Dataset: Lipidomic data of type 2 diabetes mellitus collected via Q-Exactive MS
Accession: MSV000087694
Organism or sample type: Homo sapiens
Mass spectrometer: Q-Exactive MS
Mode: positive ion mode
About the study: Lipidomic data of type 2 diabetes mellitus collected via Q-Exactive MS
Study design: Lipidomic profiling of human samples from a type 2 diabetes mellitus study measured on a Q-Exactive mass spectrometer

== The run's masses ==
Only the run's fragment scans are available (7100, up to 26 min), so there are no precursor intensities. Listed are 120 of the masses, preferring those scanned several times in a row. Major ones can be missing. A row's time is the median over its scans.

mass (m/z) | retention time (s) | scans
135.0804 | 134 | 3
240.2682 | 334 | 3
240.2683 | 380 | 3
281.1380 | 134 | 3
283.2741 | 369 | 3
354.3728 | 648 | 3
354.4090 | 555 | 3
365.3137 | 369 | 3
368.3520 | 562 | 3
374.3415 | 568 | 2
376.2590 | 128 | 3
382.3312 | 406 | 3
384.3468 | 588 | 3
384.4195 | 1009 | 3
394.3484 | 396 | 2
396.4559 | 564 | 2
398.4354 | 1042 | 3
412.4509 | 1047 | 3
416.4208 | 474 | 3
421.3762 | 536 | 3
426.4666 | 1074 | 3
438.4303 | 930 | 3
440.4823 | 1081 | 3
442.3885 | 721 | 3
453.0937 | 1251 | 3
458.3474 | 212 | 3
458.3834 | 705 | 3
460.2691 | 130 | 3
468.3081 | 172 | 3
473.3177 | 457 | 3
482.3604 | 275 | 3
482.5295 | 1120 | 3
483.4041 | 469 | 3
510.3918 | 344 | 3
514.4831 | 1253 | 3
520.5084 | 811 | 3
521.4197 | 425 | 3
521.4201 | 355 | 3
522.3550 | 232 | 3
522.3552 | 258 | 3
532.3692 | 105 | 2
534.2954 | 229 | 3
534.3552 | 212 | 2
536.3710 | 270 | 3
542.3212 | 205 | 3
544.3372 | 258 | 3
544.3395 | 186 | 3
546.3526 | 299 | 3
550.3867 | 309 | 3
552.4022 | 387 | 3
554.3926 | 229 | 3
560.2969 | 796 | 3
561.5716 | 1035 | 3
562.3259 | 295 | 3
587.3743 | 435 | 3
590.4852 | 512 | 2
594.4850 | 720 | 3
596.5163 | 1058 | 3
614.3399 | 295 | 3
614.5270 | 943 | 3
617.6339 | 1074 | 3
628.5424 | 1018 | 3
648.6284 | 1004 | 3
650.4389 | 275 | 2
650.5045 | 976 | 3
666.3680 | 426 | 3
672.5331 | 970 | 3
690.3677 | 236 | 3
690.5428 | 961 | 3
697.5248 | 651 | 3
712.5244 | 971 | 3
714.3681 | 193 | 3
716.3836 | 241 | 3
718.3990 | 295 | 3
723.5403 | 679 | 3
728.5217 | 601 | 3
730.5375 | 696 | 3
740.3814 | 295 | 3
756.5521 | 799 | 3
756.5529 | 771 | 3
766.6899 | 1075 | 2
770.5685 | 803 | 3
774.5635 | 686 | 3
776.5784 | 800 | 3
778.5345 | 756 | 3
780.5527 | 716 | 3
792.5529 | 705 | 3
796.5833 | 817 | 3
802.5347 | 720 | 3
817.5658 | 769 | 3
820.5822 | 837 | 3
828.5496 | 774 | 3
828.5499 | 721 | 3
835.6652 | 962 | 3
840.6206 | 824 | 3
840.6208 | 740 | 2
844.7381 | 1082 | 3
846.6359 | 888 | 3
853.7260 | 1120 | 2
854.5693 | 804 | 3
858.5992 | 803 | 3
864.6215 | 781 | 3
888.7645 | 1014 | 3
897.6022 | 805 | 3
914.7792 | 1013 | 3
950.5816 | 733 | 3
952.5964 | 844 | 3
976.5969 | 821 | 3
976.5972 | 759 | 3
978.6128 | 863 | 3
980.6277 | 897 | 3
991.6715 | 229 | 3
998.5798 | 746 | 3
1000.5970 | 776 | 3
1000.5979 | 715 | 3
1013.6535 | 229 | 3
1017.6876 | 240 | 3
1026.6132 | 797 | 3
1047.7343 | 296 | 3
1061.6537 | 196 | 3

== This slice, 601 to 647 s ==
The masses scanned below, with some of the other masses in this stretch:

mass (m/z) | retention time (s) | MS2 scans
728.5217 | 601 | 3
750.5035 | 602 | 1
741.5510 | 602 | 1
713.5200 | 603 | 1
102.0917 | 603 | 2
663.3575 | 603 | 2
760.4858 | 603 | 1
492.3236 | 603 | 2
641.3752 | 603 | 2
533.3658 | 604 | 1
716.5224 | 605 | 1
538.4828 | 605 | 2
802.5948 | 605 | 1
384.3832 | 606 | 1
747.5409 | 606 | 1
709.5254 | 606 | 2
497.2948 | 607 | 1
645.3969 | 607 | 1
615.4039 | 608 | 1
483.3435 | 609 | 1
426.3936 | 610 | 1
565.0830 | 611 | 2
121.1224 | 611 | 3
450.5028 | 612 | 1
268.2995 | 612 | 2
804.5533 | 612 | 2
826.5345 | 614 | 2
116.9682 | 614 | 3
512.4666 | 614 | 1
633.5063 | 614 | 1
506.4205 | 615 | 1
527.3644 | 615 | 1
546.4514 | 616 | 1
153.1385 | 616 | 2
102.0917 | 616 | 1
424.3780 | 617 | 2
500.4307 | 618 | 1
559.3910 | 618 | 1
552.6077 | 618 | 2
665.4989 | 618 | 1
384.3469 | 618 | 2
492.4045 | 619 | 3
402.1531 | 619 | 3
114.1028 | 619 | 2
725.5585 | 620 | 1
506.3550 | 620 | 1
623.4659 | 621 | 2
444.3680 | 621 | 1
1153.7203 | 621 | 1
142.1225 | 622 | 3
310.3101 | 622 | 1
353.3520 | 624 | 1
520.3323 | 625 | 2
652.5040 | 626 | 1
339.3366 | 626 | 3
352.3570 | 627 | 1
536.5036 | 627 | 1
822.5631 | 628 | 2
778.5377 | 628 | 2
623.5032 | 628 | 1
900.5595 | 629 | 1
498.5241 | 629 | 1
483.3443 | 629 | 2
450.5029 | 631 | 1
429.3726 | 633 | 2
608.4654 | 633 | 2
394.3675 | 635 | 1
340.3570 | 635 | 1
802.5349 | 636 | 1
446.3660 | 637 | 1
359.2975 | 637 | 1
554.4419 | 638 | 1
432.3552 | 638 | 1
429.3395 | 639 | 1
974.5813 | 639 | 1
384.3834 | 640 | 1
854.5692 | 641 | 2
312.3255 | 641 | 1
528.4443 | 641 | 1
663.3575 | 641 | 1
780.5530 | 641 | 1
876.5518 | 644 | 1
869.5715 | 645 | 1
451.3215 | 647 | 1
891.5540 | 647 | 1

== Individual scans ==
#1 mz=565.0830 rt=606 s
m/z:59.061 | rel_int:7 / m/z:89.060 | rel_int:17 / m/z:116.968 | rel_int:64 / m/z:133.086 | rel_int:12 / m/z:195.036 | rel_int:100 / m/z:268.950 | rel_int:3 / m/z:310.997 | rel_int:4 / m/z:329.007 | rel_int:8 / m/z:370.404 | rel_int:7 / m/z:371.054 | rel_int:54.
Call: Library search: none. No confident formula. Small ions: 133.086 C6H13O3+, 89.060 C4H9O2+, 59.061 C2H7N2+. Possible markers: 89.060 (polyethylene glycol unit).

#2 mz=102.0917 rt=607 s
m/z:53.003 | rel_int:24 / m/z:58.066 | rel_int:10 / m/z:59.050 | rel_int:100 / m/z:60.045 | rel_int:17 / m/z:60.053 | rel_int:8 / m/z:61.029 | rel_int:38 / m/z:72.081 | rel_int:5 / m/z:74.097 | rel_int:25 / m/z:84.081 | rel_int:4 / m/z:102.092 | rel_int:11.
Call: Best ion formula, uncertain: C5H12NO+. (p = 0.90).
Annotated peaks:
  102.092 precursor
  74.097 C4H12N+ loss of CO
  72.081 C4H10N+ loss of CH2O
  60.045 C2H6NO+ loss of C3H6
  59.050 C3H7O+ loss of C2H5N
  58.066 C3H8N+ loss of C2H4O

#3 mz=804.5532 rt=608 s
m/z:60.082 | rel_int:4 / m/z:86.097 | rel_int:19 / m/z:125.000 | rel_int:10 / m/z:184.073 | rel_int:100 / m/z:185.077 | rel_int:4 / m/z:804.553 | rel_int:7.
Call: Fragments are those of a phosphatidylcholine. Mass fits PC 38:7, C46H78NO8P, as [M+H]+.
Annotated peaks:
  804.553 precursor
  184.073 C5H15NO4P+
  125.000 C2H6O4P+
  86.097 C5H12N+

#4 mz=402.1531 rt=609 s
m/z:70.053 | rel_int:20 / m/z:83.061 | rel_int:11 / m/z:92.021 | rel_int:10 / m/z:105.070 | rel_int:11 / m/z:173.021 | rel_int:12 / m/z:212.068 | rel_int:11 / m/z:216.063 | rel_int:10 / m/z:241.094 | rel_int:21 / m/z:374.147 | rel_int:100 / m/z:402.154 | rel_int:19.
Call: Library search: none. No confident formula. Small ions: 105.070 C8H9+, 83.061 C4H7N2+.

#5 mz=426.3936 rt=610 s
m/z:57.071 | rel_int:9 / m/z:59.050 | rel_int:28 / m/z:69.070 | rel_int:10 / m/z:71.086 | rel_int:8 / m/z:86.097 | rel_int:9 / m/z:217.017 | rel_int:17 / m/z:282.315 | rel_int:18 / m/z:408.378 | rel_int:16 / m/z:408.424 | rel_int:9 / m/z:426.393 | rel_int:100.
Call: Best ion formula, uncertain: C26H52NO3+. (p = 0.76).
Annotated peaks:
  426.393 precursor
  86.097 C5H12N+
  71.086 C5H11+
  69.070 C5H9+
  59.050 C3H7O+
  57.071 C4H9+

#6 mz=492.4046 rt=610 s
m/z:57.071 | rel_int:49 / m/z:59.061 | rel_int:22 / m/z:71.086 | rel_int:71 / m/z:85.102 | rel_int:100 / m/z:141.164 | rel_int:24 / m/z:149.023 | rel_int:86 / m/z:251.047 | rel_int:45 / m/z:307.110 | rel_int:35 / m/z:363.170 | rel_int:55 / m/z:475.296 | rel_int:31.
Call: Tentatively Diundecyl phthalate, CCCCCCCCCCCOC(=O)c1ccccc1C(=O)OCCCCCCCCCCC or a related isomer (C30H50O4, [M+NH4]+). (p = 0.58).
Annotated peaks:
  149.023 C8H5O3+
  141.164 C10H21+
  85.102 C6H13+
  71.086 C5H11+
  57.071 C4H9+

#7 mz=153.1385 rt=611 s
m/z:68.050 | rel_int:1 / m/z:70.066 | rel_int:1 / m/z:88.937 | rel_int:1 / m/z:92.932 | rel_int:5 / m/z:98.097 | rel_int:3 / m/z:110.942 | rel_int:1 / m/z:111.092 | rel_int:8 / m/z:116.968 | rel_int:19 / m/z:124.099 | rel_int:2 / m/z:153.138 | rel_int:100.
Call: Ion formula C9H17N2+; adduct and structure open.

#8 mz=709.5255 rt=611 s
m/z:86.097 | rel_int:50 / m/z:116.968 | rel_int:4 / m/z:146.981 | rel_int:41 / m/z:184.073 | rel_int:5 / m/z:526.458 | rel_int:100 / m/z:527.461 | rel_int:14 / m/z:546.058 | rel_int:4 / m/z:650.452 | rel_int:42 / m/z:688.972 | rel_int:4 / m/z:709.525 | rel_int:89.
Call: Ion formula C38H75N2NaO6P+; adduct and structure open. (p = 0.99). Class: Sphingolipids.
Annotated peaks:
  709.525 precursor
  650.452 C35H66NNaO6P+ loss of C3H9N
  86.097 C5H12N+

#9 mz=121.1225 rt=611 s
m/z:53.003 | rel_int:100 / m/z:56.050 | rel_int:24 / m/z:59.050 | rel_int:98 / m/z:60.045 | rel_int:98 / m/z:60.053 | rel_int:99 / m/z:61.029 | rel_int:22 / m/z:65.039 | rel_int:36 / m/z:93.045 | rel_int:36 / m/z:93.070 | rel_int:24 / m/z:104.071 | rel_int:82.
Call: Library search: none. No confident formula.

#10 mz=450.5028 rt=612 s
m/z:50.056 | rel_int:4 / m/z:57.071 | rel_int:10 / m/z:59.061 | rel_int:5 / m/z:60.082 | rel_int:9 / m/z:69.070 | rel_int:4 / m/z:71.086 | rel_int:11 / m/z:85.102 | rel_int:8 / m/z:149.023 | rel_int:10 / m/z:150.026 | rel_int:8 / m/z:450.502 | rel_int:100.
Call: C31H64N+; most likely C31H64N as [M]+. No structure assigned. (p = 0.74).
Chance of each structure for C31H64N [M]+:
  CCCCCCCCC=CCCCCCCCCCCCCCCCCCC[N+](C)(C)C (in silico) (9%)
  CCCCCCCCC=CCCCCCCCC[N+](C)(C)CCCCCCCCCCC (in silico) (6%)
  other (85%)
Annotated peaks:
  450.502 precursor
  85.102 C6H13+
  71.086 C5H11+
  69.070 C5H9+
  60.082 C3H10N+
  57.071 C4H9+

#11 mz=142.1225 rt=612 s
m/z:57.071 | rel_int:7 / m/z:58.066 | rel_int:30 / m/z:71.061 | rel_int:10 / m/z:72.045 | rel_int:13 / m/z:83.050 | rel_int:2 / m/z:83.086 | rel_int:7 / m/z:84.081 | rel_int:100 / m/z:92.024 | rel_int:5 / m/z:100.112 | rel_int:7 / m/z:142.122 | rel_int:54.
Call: C8H16NO+; most likely C8H15NO as [M+H]+. No structure assigned. (p = 0.71).
Annotated peaks:
  142.122 precursor
  100.112 C6H14N+ loss of C2H2O
  84.081 C5H10N+ loss of C3H6O
  83.086 C6H11+ loss of C2H5NO
  72.045 C3H6NO+ loss of C5H10
  58.066 C3H8N+ loss of C5H8O
  57.071 C4H9+ loss of C4H7NO

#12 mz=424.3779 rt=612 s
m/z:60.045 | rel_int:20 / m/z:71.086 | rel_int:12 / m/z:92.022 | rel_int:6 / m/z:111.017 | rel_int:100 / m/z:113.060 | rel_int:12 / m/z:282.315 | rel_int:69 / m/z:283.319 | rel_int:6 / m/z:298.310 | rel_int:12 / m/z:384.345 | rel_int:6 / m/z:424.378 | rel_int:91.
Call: Best ion formula, uncertain: C26H50NO3+. (p = 0.53).
Annotated peaks:
  424.378 precursor
  298.310 C19H40NO+ loss of C7H10O2
  282.315 C19H40N+ loss of C7H10O3
  113.060 C6H9O2+
  71.086 C5H11+
  60.045 C2H6NO+

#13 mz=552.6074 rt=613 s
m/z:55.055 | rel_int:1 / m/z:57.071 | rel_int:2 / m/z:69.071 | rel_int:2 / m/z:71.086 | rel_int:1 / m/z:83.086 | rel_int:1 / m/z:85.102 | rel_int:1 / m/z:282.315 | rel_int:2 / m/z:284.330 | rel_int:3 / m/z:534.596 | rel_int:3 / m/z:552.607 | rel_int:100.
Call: C37H78NO+; most likely C37H77NO as [M+H]+. No structure assigned. (p = 0.84).
Chance of each structure for C37H77NO [M+H]+:
  CCCCCCCCCCCCCCCCCCN(C)CC(O)CCCCCCCCCCCCCCCC (in silico) (12%)
  other (88%)
Annotated peaks:
  552.607 precursor
  282.315 C19H40N+
  85.102 C6H13+
  83.086 C6H11+
  71.086 C5H11+
  69.071 C5H9+
  57.071 C4H9+
  55.055 C4H7+

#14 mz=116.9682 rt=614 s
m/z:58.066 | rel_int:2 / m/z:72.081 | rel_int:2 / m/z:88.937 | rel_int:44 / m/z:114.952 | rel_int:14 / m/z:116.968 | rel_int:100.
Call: Reads as inorganic or metal-containing ion. (p = 0.80)

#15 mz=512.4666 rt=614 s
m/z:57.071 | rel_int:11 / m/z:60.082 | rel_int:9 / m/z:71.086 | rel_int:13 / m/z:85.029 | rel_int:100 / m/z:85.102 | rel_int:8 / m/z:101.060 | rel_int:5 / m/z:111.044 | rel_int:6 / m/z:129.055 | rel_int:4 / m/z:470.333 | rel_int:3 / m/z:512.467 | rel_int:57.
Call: Ion formula C31H62NO4+; adduct and structure open. (p = 0.98). Class: Fatty Acyls.
Annotated peaks:
  512.467 precursor
  129.055 C6H9O3+
  111.044 C6H7O2+
  101.060 C5H9O2+
  85.102 C6H13+
  85.029 C4H5O2+
  71.086 C5H11+
  60.082 C3H10N+
  57.071 C4H9+

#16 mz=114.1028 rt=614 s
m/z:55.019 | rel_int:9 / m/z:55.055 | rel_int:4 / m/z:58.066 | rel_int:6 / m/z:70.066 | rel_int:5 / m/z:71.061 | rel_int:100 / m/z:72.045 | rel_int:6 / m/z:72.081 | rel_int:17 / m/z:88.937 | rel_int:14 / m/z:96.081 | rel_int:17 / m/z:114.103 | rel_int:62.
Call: C5H12N3+; most likely C5H11N3 as [M+H]+. No structure assigned. (p = 0.73).
Annotated peaks:
  114.103 precursor
  72.081 C4H10N+ loss of CH2N2
  71.061 C3H7N2+ loss of C2H5N
  70.066 C4H8N+ loss of CH4N2
  58.066 C3H8N+ loss of C2H4N2

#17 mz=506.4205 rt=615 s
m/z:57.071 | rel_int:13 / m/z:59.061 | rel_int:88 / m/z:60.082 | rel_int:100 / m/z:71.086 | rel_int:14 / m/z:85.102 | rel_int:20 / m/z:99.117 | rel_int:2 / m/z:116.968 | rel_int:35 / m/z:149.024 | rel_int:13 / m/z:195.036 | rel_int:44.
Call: Best ion formula, uncertain: C31H56NO4+. This spectrum alone may not be enough to confirm it. Some main peaks are unassigned, so the spectrum may be mixed.

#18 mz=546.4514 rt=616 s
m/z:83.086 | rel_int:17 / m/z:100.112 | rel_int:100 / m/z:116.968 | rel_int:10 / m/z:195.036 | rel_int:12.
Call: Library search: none. Ranked ion formulas (unconfirmed): C34H60NO4+, score 0.79. Assuming C34H60NO4+: fragment formulas: 100.112 C6H14N+, 83.086 C6H11+.

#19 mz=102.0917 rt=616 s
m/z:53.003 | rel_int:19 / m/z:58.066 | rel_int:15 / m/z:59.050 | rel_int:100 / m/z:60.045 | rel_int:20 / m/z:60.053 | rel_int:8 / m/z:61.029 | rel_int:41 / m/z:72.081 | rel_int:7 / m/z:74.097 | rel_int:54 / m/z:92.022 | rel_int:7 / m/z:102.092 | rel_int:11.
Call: Best ion formula, uncertain: C5H12NO+. May be an in-source fragment. (p = 0.90).
Annotated peaks:
  102.092 precursor
  74.097 C4H12N+ loss of CO
  72.081 C4H10N+ loss of CH2O
  60.045 C2H6NO+ loss of C3H6
  59.050 C3H7O+ loss of C2H5N
  58.066 C3H8N+ loss of C2H4O

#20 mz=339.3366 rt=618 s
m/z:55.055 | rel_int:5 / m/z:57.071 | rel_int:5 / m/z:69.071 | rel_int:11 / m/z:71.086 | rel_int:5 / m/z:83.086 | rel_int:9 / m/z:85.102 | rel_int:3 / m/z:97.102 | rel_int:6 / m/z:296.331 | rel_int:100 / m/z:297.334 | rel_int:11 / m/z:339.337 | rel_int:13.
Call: Ion formula C21H43N2O+; adduct and structure open.

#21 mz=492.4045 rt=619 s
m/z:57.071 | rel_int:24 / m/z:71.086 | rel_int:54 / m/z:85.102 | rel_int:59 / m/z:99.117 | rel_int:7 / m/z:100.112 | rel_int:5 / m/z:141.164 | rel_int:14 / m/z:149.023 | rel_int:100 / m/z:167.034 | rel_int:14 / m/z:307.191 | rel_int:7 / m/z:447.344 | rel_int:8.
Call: Tentatively Diundecyl phthalate, CCCCCCCCCCCOC(=O)c1ccccc1C(=O)OCCCCCCCCCCC or a related isomer (C30H50O4, [M+NH4]+). (p = 0.58). Class: Benzene and substituted derivatives.
Chance of each structure for C30H50O4 [M+NH4]+:
  Diundecyl phthalate, CCCCCCCCCCCOC(=O)c1ccccc1C(=O)OCCCCCCCCCCC (9%)
  1-O-decyl 2-O-dodecyl benzene-1,2-dicarboxylate, CCCCCCCCCCCCOC(=O)c1ccccc1C(=O)OCCCCCCCCCC (4%)
  bis(9-methyldecyl) benzene-1,2-dicarboxylate, CC(C)CCCCCCCCOC(=O)c1ccccc1C(=O)OCCCCCCCCC(C)C (3%)
  other (84%)
Annotated peaks:
  307.191 C18H27O4+ loss of C12H27N
  167.034 C8H7O4+
  149.023 C8H5O3+
  141.164 C10H21+
  99.117 C7H15+
  85.102 C6H13+
  71.086 C5H11+
  57.071 C4H9+

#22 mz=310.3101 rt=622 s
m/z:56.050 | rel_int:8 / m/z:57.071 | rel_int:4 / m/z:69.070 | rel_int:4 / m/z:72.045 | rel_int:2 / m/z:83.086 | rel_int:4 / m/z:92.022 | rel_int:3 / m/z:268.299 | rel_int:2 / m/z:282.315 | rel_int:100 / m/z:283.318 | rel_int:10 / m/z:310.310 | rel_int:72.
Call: C20H40NO+; most likely C20H39NO as [M+H]+. No structure assigned. (p = 0.71).
Annotated peaks:
  310.310 precursor
  282.315 C19H40N+ loss of CO
  83.086 C6H11+
  57.071 C4H9+
  56.050 C3H6N+

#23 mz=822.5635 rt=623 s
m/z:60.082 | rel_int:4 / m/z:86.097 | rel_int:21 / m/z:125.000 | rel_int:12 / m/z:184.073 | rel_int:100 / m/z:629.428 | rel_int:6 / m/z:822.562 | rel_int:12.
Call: C46H81NO9P+; most likely C46H80NO9P as [M+H]+. No structure assigned. (p = 0.91). Class: Glycerophospholipids.
Annotated peaks:
  822.562 precursor
  184.073 C5H15NO4P+
  125.000 C2H6O4P+
  86.097 C5H12N+

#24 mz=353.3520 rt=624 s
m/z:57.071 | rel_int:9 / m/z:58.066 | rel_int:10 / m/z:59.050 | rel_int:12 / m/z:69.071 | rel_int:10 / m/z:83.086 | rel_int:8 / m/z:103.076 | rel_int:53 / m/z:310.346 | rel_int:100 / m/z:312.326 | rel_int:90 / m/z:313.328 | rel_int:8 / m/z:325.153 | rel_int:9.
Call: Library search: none. No confident formula. Mass differences fit HNCO to 310.346. Small ions: 103.076 C5H11O2+, 83.086 C6H11+, 69.071 C5H9+.

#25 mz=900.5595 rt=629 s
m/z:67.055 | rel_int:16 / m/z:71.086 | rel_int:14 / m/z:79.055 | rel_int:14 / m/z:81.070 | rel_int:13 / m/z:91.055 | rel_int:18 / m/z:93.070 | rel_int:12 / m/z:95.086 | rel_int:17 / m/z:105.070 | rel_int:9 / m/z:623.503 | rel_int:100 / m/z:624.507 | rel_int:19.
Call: [M+NH4]+ of PI 38:6, C47H79O13P (rule-based lipid annotation).
Annotated peaks:
  105.070 C8H9+
  95.086 C7H11+
  93.070 C7H9+
  91.055 C7H7+
  81.070 C6H9+
  79.055 C6H7+
  71.086 C5H11+
  67.055 C5H7+

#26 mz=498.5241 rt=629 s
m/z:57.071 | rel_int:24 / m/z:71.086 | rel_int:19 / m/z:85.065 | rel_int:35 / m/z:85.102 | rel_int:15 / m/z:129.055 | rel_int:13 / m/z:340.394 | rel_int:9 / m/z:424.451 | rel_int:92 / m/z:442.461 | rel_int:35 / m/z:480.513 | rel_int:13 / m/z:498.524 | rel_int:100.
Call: C32H68NO2+; most likely C32H67NO2 as [M+H]+. No structure assigned. (p = 0.77).
Annotated peaks:
  498.524 precursor
  442.461 C28H60NO2+ loss of C4H8
  424.451 C28H58NO+ loss of C4H10O
  340.394 C23H50N+ loss of C9H18O2
  85.102 C6H13+
  85.065 C5H9O+
  71.086 C5H11+
  57.071 C4H9+

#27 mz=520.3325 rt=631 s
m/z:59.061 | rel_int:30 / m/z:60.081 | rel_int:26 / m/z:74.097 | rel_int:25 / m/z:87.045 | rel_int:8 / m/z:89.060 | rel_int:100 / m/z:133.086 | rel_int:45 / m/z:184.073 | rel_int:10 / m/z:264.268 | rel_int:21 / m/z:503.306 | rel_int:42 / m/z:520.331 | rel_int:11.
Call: Ion formula C22H50NO12+; adduct and structure open. (p = 0.95). Class: Organooxygen compounds.
Annotated peaks:
  520.331 precursor
  503.306 C22H47O12+ loss of NH3
  264.268 C18H34N+
  133.086 C6H13O3+
  89.060 C4H9O2+
  87.045 C4H7O2+

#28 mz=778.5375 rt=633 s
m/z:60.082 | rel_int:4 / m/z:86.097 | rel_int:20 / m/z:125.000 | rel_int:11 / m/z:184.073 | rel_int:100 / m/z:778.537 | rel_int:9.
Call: Lipid: PC 36:6 (C44H76NO8P, [M+H]+). Only the total of carbons and double bonds is known.
Annotated peaks:
  778.537 precursor
  184.073 C5H15NO4P+
  125.000 C2H6O4P+
  86.097 C5H12N+

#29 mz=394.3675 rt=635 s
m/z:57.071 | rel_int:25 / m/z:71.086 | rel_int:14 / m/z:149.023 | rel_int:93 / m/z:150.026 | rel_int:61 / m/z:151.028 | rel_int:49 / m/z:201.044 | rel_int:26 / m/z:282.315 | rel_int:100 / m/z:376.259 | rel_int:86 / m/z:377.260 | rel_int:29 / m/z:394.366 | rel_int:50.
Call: Best ion formula, uncertain: C25H48NO2+. Some main peaks are unassigned, so the spectrum may be mixed.

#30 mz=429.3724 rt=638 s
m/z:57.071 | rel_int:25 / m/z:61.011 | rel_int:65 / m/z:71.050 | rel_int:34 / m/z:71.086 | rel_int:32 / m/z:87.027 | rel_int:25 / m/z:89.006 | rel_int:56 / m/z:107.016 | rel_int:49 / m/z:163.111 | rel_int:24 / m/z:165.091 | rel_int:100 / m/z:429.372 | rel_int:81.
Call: Ion formula C29H49O2+; adduct and structure open. (p = 0.96).
Annotated peaks:
  429.372 precursor
  165.091 C10H13O2+
  163.111 C11H15O+
  71.086 C5H11+
  71.050 C4H7O+
  57.071 C4H9+

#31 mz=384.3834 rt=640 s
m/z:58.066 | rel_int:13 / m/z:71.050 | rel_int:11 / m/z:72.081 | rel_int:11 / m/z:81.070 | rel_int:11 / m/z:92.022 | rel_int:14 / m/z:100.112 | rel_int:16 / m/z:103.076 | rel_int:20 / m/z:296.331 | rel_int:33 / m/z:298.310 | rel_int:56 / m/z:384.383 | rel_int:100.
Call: Ion formula C24H50NO2+; adduct and structure open. (p = 0.93).
Annotated peaks:
  384.383 precursor
  298.310 C19H40NO+ loss of C5H10O
  296.331 C20H42N+ loss of C4H8O2
  103.076 C5H11O2+
  100.112 C6H14N+
  81.070 C6H9+
  72.081 C4H10N+
  71.050 C4H7O+
  58.066 C3H8N+

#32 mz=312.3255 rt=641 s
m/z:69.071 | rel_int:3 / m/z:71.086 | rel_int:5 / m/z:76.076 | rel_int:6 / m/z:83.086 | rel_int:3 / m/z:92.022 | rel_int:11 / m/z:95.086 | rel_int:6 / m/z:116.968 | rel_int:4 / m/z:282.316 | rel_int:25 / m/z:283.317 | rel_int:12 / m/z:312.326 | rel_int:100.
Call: Ion formula C20H42NO+; adduct and structure open. (p = 0.93).
Annotated peaks:
  312.326 precursor
  282.316 C19H40N+ loss of CH2O
  95.086 C7H11+
  83.086 C6H11+
  76.076 C3H10NO+
  71.086 C5H11+
  69.071 C5H9+

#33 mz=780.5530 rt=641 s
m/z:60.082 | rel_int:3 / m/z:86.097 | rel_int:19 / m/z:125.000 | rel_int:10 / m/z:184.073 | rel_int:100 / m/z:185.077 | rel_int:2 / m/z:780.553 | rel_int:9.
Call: phosphatidylcholine; PC 36:5; C44H78NO8P; [M+H]+.
Annotated peaks:
  780.553 precursor
  184.073 C5H15NO4P+
  125.000 C2H6O4P+
  86.097 C5H12N+

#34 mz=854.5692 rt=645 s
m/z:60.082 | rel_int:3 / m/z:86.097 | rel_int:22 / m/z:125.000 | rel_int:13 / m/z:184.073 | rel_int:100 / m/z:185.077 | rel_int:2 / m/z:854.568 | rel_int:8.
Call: PC 42:10, C50H80NO8P, [M+H]+; phosphatidylcholine by its class-specific fragments.
Annotated peaks:
  854.568 precursor
  184.073 C5H15NO4P+
  125.000 C2H6O4P+
  86.097 C5H12N+

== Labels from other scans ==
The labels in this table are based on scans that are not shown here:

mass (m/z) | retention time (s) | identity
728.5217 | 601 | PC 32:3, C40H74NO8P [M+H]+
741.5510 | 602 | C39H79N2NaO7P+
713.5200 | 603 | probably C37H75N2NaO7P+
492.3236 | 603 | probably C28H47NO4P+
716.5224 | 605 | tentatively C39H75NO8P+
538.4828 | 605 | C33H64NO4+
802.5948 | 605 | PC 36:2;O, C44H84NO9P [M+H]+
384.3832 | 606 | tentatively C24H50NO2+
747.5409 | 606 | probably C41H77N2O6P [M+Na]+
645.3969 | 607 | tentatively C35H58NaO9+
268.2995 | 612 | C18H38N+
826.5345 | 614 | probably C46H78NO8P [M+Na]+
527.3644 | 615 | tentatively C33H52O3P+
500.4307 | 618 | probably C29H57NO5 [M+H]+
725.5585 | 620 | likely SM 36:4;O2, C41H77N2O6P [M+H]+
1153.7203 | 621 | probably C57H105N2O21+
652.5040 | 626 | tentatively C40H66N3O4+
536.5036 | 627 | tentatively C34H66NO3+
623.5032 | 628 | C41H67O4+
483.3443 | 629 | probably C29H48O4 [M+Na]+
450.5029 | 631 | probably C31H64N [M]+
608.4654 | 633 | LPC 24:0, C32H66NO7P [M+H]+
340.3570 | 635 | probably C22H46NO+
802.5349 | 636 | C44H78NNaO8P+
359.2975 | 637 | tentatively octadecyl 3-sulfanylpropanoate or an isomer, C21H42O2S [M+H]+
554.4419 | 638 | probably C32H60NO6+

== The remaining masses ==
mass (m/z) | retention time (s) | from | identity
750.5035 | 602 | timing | probably [M+Na]+ of the molecule that gives 728.5217 (PC 32:3)
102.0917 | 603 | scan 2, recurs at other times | tentatively C5H12NO+ (perhaps background, or a peak's tail)
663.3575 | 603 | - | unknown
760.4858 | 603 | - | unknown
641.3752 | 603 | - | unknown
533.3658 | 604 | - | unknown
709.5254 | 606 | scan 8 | C38H75N2NaO6P+
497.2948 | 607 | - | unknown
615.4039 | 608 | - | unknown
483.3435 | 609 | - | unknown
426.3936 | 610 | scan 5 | tentatively C26H52NO3+
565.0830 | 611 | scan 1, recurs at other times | unknown (perhaps background, or a peak's tail)
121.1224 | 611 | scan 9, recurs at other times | unknown (perhaps background, or a peak's tail)
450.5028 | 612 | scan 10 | probably C31H64N [M]+
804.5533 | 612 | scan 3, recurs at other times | PC 38:7, C46H78NO8P [M+H]+ (perhaps background, or a peak's tail)
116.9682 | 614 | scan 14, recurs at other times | probably an inorganic or metal-containing ion (perhaps background, or a peak's tail)
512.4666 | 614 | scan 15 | C31H62NO4+
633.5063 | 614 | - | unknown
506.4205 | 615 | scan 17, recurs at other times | tentatively C31H56NO4+ (the spectrum may be mixed) (perhaps background, or a peak's tail)
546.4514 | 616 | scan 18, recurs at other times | unknown (perhaps background, or a peak's tail)
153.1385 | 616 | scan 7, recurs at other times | probably C9H17N2+ (perhaps background, or a peak's tail)
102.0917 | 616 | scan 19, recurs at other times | tentatively C5H12NO+ (perhaps background, or a peak's tail)
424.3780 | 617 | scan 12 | tentatively C26H50NO3+
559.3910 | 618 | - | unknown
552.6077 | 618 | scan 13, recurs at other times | probably C37H77NO [M+H]+ (perhaps background, or a peak's tail)
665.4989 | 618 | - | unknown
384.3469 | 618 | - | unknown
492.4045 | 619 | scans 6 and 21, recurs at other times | tentatively Diundecyl phthalate or an isomer, C30H50O4 [M+NH4]+, usually a lab contaminant (perhaps background, or a peak's tail)
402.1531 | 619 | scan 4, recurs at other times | unknown (perhaps background, or a peak's tail)
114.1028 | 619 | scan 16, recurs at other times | probably C5H11N3 [M+H]+ (perhaps background, or a peak's tail)
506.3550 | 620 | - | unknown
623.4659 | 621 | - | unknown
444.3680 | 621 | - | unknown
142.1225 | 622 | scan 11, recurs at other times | probably C8H15NO [M+H]+ (perhaps background, or a peak's tail)
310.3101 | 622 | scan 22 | probably C20H39NO [M+H]+
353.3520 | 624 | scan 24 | unknown
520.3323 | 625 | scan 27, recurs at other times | C22H50NO12+ (perhaps background, or a peak's tail)
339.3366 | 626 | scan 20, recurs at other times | probably C21H43N2O+ (perhaps background, or a peak's tail)
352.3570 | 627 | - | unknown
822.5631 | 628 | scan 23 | probably C46H80NO9P [M+H]+
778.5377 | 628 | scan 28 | PC 36:6, C44H76NO8P [M+H]+
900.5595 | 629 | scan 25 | PI 38:6, C47H79O13P [M+NH4]+
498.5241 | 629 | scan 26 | probably C32H67NO2 [M+H]+
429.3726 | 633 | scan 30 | C29H49O2+
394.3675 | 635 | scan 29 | tentatively C25H48NO2+ (the spectrum may be mixed)
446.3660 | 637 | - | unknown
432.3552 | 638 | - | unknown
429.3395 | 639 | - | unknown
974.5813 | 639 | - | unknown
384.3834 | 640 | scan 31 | C24H50NO2+
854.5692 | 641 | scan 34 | PC 42:10, C50H80NO8P [M+H]+
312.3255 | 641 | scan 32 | C20H42NO+
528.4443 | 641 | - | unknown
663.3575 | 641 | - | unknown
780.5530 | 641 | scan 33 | PC 36:5, C44H78NO8P [M+H]+
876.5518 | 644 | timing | probably [M+Na]+ of the molecule that gives 854.5692 (PC 42:10)
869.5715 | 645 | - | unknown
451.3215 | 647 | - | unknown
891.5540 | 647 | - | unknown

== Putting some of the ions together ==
- At 601 s, 2 masses probably come from one molecule, PC 32:3 (C40H74NO8P): 728.5217 [M+H]+ and 750.5035 [M+Na]+.
- At 641 s, 2 masses probably come from one molecule, PC 42:10 (C50H80NO8P): 854.5692 [M+H]+ and 876.5518 [M+Na]+.